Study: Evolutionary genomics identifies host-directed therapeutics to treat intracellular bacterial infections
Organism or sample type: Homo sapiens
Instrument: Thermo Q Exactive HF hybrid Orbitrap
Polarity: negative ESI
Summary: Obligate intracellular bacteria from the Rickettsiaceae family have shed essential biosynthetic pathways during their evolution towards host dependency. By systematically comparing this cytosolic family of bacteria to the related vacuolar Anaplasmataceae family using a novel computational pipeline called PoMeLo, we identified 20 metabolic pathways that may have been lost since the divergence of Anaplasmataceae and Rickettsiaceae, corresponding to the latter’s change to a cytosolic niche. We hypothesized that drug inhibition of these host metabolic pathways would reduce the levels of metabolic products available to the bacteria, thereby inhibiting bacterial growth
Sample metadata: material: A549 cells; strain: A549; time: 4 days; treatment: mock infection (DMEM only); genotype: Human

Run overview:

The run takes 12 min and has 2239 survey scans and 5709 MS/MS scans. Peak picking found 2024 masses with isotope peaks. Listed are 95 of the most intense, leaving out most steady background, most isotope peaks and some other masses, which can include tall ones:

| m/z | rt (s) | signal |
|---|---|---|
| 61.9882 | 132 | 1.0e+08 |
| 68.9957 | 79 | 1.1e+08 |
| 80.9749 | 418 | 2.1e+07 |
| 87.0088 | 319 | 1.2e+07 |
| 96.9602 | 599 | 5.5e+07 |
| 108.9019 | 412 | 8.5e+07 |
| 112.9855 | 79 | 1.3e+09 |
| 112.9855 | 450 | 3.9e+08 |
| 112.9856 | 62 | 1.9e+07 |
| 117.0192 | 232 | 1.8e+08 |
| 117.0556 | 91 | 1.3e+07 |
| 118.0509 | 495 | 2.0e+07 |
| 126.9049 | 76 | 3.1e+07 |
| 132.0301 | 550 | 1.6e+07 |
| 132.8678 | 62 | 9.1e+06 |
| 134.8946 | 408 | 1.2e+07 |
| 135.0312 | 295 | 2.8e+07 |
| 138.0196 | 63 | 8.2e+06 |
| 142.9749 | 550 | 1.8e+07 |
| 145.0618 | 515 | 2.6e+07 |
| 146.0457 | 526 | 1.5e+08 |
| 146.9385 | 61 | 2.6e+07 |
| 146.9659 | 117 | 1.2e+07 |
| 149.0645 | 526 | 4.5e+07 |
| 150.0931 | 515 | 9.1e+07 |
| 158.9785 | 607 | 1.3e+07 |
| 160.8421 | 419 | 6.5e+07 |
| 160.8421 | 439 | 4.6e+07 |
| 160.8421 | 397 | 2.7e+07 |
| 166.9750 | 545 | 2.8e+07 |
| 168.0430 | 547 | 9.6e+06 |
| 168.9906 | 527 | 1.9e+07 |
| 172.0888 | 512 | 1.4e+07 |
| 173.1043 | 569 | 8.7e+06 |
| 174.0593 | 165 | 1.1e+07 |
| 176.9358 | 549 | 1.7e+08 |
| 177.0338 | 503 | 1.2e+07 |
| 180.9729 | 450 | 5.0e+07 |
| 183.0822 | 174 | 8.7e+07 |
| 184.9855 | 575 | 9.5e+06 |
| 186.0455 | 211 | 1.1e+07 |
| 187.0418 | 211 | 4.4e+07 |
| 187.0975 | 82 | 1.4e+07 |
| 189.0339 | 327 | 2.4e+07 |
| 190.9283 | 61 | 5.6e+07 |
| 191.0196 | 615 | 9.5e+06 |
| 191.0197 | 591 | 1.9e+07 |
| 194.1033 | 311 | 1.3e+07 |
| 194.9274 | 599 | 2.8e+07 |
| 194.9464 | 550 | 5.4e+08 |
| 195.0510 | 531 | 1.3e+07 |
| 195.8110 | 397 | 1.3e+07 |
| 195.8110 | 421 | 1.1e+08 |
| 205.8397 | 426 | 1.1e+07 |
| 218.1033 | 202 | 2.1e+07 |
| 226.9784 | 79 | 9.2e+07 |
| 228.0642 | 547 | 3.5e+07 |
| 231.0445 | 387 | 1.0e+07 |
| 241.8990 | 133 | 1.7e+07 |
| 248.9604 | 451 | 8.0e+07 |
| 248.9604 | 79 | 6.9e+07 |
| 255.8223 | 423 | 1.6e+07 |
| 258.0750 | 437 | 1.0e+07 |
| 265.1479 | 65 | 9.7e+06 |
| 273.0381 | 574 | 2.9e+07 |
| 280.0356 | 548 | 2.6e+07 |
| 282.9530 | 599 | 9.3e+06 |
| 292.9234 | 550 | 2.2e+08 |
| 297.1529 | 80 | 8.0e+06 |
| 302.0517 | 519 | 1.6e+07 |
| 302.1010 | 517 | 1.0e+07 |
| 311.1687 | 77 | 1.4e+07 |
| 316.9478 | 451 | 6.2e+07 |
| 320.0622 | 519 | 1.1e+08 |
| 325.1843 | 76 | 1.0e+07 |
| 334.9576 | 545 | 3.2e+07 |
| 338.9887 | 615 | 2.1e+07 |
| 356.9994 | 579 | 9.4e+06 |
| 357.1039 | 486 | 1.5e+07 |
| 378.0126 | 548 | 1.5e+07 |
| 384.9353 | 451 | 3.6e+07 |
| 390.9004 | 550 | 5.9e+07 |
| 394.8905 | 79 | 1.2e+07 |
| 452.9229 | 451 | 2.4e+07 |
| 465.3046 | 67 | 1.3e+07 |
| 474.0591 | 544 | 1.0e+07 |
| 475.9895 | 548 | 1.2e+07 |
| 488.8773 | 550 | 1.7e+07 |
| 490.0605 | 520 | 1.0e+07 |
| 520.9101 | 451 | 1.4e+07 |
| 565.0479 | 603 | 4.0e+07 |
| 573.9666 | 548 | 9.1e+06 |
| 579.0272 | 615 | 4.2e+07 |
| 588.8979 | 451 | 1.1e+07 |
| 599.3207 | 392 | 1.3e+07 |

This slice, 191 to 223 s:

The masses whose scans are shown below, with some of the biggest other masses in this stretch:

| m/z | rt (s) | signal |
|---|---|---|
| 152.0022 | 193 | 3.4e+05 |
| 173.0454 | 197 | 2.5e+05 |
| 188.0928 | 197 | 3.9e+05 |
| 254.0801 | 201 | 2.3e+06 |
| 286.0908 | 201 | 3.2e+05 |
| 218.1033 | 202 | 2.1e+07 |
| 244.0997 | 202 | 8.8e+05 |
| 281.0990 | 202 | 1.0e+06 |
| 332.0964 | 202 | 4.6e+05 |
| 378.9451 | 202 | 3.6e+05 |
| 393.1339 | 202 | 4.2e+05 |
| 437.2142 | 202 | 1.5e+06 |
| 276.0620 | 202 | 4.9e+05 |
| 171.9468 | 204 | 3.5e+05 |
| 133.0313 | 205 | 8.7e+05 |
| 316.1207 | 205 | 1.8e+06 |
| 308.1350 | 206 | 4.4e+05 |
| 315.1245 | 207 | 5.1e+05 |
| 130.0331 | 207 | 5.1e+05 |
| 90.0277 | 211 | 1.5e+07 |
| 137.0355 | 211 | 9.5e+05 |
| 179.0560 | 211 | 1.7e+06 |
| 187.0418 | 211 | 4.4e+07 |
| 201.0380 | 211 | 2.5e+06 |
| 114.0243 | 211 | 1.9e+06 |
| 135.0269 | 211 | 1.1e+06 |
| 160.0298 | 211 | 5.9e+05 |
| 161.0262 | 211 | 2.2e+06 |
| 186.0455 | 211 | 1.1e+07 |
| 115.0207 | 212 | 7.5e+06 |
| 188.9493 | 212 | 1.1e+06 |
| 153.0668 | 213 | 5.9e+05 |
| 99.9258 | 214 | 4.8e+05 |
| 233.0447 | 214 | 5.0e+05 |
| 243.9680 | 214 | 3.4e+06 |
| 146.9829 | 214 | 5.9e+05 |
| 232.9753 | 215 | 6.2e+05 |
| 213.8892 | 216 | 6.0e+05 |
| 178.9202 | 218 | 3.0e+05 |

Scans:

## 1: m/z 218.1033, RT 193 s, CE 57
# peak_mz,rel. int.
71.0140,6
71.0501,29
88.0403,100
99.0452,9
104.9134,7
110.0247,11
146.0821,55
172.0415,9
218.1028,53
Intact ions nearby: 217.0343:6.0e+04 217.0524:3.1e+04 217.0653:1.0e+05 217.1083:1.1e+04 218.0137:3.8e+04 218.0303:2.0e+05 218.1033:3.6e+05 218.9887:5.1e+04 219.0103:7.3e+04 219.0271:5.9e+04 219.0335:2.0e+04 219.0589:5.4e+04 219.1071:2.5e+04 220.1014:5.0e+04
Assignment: Level 2: pantothenic acid | C9H17NO5 | [M-H]- | CC(C)(CO)C(O)C(=O)NCCC(=O)O. Belongs to Organooxygen compounds.
Assigned peaks: 71.0140 = C3H3O2- | 71.0501 = C4H7O- (piece *C(C)(C)CO) | 88.0403 = C3H6NO2- | 99.0452 = C5H7O2- | 146.0821 = C6H12NO3- (piece *NC(=O)C(O)C(C)(C)CO) | 218.1028 = C9H16NO5- precursor

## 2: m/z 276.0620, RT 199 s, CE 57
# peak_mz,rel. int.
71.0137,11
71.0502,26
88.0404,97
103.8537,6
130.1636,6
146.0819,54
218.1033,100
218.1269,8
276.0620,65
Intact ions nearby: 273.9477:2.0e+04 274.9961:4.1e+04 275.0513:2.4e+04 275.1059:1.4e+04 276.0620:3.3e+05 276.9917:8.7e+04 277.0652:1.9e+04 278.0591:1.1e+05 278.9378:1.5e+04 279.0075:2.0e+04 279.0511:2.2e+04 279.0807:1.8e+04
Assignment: The ion is C9H16ClNNaO5-. This ion alone may not settle the call.
Assigned peaks: 71.0137 = C3H3O2- | 71.0502 = C4H7O- | 88.0404 = C3H6NO2- | 146.0819 = C6H12NO3- | 218.1033 = C9H16NO5- loss of ClNa | 276.0620 = C9H16ClNNaO5- precursor

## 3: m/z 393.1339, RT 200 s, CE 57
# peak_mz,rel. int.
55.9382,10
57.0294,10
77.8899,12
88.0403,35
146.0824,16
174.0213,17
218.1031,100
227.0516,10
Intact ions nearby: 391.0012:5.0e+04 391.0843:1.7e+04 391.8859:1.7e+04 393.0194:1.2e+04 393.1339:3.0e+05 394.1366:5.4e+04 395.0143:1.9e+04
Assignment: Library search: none. Candidate ion formulas, none certain: C15H25N2O8S- 0.15.

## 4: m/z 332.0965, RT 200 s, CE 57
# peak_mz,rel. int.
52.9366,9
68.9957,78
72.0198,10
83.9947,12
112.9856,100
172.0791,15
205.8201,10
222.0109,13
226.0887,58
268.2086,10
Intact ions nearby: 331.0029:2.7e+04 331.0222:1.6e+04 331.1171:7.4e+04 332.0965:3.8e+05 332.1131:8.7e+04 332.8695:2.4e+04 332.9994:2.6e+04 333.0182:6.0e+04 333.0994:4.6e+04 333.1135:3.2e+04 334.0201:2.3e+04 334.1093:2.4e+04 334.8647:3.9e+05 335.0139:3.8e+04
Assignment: Elutes with scan 1, and the two masses fit one molecule, C9H17NO5, as [M-H]- there and [M+CF3COO]- here. The ion is then C11H17F3NO7-.
Assigned peaks: 68.9957 = CF3- | 112.9856 = C2F3O2- | 172.0791 = C5H12F2NO3- | 226.0887 = C8H14F2NO4-

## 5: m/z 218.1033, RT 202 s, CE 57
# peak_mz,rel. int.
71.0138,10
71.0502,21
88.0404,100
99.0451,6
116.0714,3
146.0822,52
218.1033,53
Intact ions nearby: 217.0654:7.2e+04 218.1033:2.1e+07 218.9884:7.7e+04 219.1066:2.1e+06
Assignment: Level 2: pantothenic acid | C9H17NO5 | [M-H]- | OC(C(=O)NCCC(=O)O)C(C)(C)CO Regioisomers cannot be ruled out by MS2. Class: Organic oxygen compounds > Organooxygen compounds.
Assigned peaks: 71.0138 = C3H3O2- | 71.0502 = C4H7O- (piece *C(C)(C)CO) | 88.0404 = C3H6NO2- | 99.0451 = C5H7O2- | 116.0714 = C5H10NO2- | 146.0822 = C6H12NO3- (piece *NC(=O)C(O)C(C)(C)CO) | 218.1033 = C9H16NO5- precursor

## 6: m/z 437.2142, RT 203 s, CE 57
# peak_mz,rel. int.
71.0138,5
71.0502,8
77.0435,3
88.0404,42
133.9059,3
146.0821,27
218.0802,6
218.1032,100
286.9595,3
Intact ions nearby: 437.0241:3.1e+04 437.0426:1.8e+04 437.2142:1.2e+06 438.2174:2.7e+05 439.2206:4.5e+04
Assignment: Appears at about the same time as scan 1, and together they fit one molecule, C9H17NO5, as [M-H]- there and [2M-H]- here. The ion is then C18H33N2O10-.
Assigned peaks: 71.0138 = C3H3O2- | 71.0502 = C4H7O- | 88.0404 = C3H6NO2- | 146.0821 = C6H12NO3- | 218.1032 = C9H16NO5-

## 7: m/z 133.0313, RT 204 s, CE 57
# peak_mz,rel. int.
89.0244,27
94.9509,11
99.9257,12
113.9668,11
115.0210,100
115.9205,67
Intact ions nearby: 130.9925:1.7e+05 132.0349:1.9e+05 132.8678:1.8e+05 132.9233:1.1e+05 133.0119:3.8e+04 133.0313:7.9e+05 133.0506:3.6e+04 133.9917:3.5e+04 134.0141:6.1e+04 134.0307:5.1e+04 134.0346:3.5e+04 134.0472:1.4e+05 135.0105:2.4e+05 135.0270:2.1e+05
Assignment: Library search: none. No formula scored well. Mass differences fit H2O to 115.0210.

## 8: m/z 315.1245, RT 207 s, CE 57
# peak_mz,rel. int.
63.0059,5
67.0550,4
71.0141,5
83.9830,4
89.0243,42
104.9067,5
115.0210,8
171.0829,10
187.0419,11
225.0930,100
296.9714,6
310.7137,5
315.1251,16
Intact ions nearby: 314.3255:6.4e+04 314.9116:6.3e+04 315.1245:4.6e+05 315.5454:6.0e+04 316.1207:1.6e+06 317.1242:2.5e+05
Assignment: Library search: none. No formula scored well.

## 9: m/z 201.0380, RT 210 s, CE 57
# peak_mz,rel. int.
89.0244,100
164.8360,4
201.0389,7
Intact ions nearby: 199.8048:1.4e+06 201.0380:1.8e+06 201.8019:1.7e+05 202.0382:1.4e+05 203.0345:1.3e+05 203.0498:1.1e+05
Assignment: Best ion formula, uncertain: C6H10NaO6-. This ion alone may not settle the call.
Assigned peaks: 89.0244 = C3H5O3- | 201.0389 = C6H10NaO6- precursor

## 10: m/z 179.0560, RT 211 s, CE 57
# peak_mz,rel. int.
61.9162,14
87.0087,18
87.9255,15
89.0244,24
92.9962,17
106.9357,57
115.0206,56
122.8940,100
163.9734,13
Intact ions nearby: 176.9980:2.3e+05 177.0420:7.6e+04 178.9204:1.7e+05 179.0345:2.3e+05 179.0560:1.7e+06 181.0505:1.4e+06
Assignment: Best ion formula, uncertain: C6H11O6-. Some main peaks are unassigned, so the spectrum may be mixed.

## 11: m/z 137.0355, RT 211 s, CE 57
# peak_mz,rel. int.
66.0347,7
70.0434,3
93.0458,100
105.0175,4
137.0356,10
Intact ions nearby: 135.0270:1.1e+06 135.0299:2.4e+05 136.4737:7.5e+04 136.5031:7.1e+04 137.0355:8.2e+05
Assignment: The ion is C6H5N2O2-.
Assigned peaks: 66.0347 = C4H4N- loss of C2HNO2 | 93.0458 = C5H5N2- loss of CO2 | 137.0356 = C6H5N2O2- precursor

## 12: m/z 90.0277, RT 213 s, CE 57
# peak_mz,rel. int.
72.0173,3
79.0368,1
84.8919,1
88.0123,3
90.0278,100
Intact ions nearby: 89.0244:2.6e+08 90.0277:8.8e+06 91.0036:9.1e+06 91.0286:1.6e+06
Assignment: The ion is C3H5O3-. What was isolated is the M+1 isotope of that ion.

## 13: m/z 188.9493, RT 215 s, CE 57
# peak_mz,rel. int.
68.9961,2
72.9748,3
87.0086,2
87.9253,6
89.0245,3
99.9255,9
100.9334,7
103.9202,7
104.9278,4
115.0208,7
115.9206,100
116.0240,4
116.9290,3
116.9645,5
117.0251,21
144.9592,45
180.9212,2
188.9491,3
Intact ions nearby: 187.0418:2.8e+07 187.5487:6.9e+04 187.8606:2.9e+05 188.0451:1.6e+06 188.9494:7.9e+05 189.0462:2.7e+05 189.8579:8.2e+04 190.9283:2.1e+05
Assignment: Likely inorganic or metal-containing ion.

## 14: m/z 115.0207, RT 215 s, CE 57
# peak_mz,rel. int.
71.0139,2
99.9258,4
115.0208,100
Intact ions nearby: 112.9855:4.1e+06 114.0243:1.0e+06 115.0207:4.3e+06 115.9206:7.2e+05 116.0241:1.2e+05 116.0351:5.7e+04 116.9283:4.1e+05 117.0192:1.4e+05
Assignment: Likely inorganic or metal-containing ion. This scan alone may not settle the call.

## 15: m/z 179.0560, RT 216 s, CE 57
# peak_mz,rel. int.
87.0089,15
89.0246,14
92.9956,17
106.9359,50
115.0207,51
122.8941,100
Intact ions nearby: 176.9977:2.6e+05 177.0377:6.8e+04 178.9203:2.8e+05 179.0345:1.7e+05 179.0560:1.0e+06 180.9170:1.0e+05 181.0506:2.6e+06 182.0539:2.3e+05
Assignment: Best ion formula, uncertain: C6H11O6-. Some main peaks are unassigned, so the spectrum may be mixed.

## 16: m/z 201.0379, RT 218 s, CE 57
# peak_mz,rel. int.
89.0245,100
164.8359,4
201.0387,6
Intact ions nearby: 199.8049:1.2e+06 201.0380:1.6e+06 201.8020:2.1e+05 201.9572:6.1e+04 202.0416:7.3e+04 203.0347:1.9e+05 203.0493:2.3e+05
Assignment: Best ion formula, uncertain: C6H10NaO6-. This ion alone may not settle the call.
Assigned peaks: 89.0245 = C3H5O3- | 201.0387 = C6H10NaO6- precursor

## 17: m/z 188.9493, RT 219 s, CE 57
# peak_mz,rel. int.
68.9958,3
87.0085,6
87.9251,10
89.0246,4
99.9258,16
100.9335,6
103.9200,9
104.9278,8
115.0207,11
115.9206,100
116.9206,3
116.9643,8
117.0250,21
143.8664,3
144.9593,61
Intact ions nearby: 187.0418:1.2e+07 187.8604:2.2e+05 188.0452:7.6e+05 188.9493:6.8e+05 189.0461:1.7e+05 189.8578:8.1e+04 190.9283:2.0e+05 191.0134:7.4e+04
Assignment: Likely inorganic or metal-containing ion.

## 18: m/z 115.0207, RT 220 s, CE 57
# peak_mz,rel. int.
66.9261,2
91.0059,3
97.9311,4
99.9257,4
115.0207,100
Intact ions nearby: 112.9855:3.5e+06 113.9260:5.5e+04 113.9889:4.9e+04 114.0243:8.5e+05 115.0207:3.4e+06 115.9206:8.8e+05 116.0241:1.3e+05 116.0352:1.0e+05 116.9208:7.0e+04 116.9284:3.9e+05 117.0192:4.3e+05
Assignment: Likely inorganic or metal-containing ion.

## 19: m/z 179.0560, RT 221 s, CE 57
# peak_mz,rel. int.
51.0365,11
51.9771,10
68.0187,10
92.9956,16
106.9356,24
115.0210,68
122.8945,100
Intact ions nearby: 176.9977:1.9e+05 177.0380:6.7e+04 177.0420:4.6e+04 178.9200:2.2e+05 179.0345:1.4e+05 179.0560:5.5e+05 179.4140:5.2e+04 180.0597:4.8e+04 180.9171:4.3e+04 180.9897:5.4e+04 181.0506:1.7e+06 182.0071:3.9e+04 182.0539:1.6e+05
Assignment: Best ion formula, uncertain: C6H11O6-. Some main peaks are unassigned, so the spectrum may be mixed.

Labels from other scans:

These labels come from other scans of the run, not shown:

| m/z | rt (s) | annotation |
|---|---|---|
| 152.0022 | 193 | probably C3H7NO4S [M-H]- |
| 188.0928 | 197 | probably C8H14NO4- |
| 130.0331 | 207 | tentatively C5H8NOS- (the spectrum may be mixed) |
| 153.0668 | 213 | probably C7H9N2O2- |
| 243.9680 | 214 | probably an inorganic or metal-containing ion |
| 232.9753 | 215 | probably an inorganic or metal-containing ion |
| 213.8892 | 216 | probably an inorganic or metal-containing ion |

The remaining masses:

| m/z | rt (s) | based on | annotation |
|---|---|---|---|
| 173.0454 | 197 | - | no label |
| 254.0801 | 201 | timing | probably [M+Cl]- of the molecule that gives 218.1033 (putatively pantothenic acid) |
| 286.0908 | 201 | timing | probably [M-H+HCOONa]- of the molecule that gives 218.1033 (putatively pantothenic acid) |
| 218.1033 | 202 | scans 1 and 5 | putatively pantothenic acid, C9H17NO5 [M-H]- |
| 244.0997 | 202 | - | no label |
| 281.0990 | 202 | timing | probably [M+NO3]- of the molecule that gives 218.1033 (putatively pantothenic acid) |
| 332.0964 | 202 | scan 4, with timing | probably [M+CF3COO]- of the molecule that gives 218.1033 (putatively pantothenic acid) |
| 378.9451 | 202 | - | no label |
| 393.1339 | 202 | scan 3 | no label |
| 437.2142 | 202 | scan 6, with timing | probably [2M-H]- of the molecule that gives 218.1033 (putatively pantothenic acid) |
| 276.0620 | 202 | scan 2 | probably C9H16ClNNaO5- |
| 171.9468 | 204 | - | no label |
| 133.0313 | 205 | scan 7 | no label |
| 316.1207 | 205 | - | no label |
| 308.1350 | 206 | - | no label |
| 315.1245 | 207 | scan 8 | no label |
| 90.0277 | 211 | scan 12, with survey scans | probably an isotope peak of 89.0244 |
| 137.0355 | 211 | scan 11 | C6H5N2O2- |
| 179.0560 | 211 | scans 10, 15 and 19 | tentatively C6H11O6- (the spectrum may be mixed) |
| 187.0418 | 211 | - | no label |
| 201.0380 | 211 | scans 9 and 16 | tentatively C6H10NaO6- |
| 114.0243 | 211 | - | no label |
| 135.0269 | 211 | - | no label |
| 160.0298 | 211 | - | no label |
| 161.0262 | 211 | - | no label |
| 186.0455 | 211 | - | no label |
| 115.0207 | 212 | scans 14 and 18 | probably an inorganic or metal-containing ion |
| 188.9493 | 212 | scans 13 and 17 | probably an inorganic or metal-containing ion |
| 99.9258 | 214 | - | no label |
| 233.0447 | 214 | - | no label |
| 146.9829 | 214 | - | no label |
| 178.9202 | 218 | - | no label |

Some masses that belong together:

- At 202 s, 6 masses probably come from one molecule, putatively pantothenic acid (C9H17NO5): 218.1033 [M-H]-, 254.0801 [M+Cl]-, 281.0990 [M+NO3]-, 286.0908 [M-H+HCOONa]-, 332.0964 [M+CF3COO]- and 437.2142 [2M-H]-.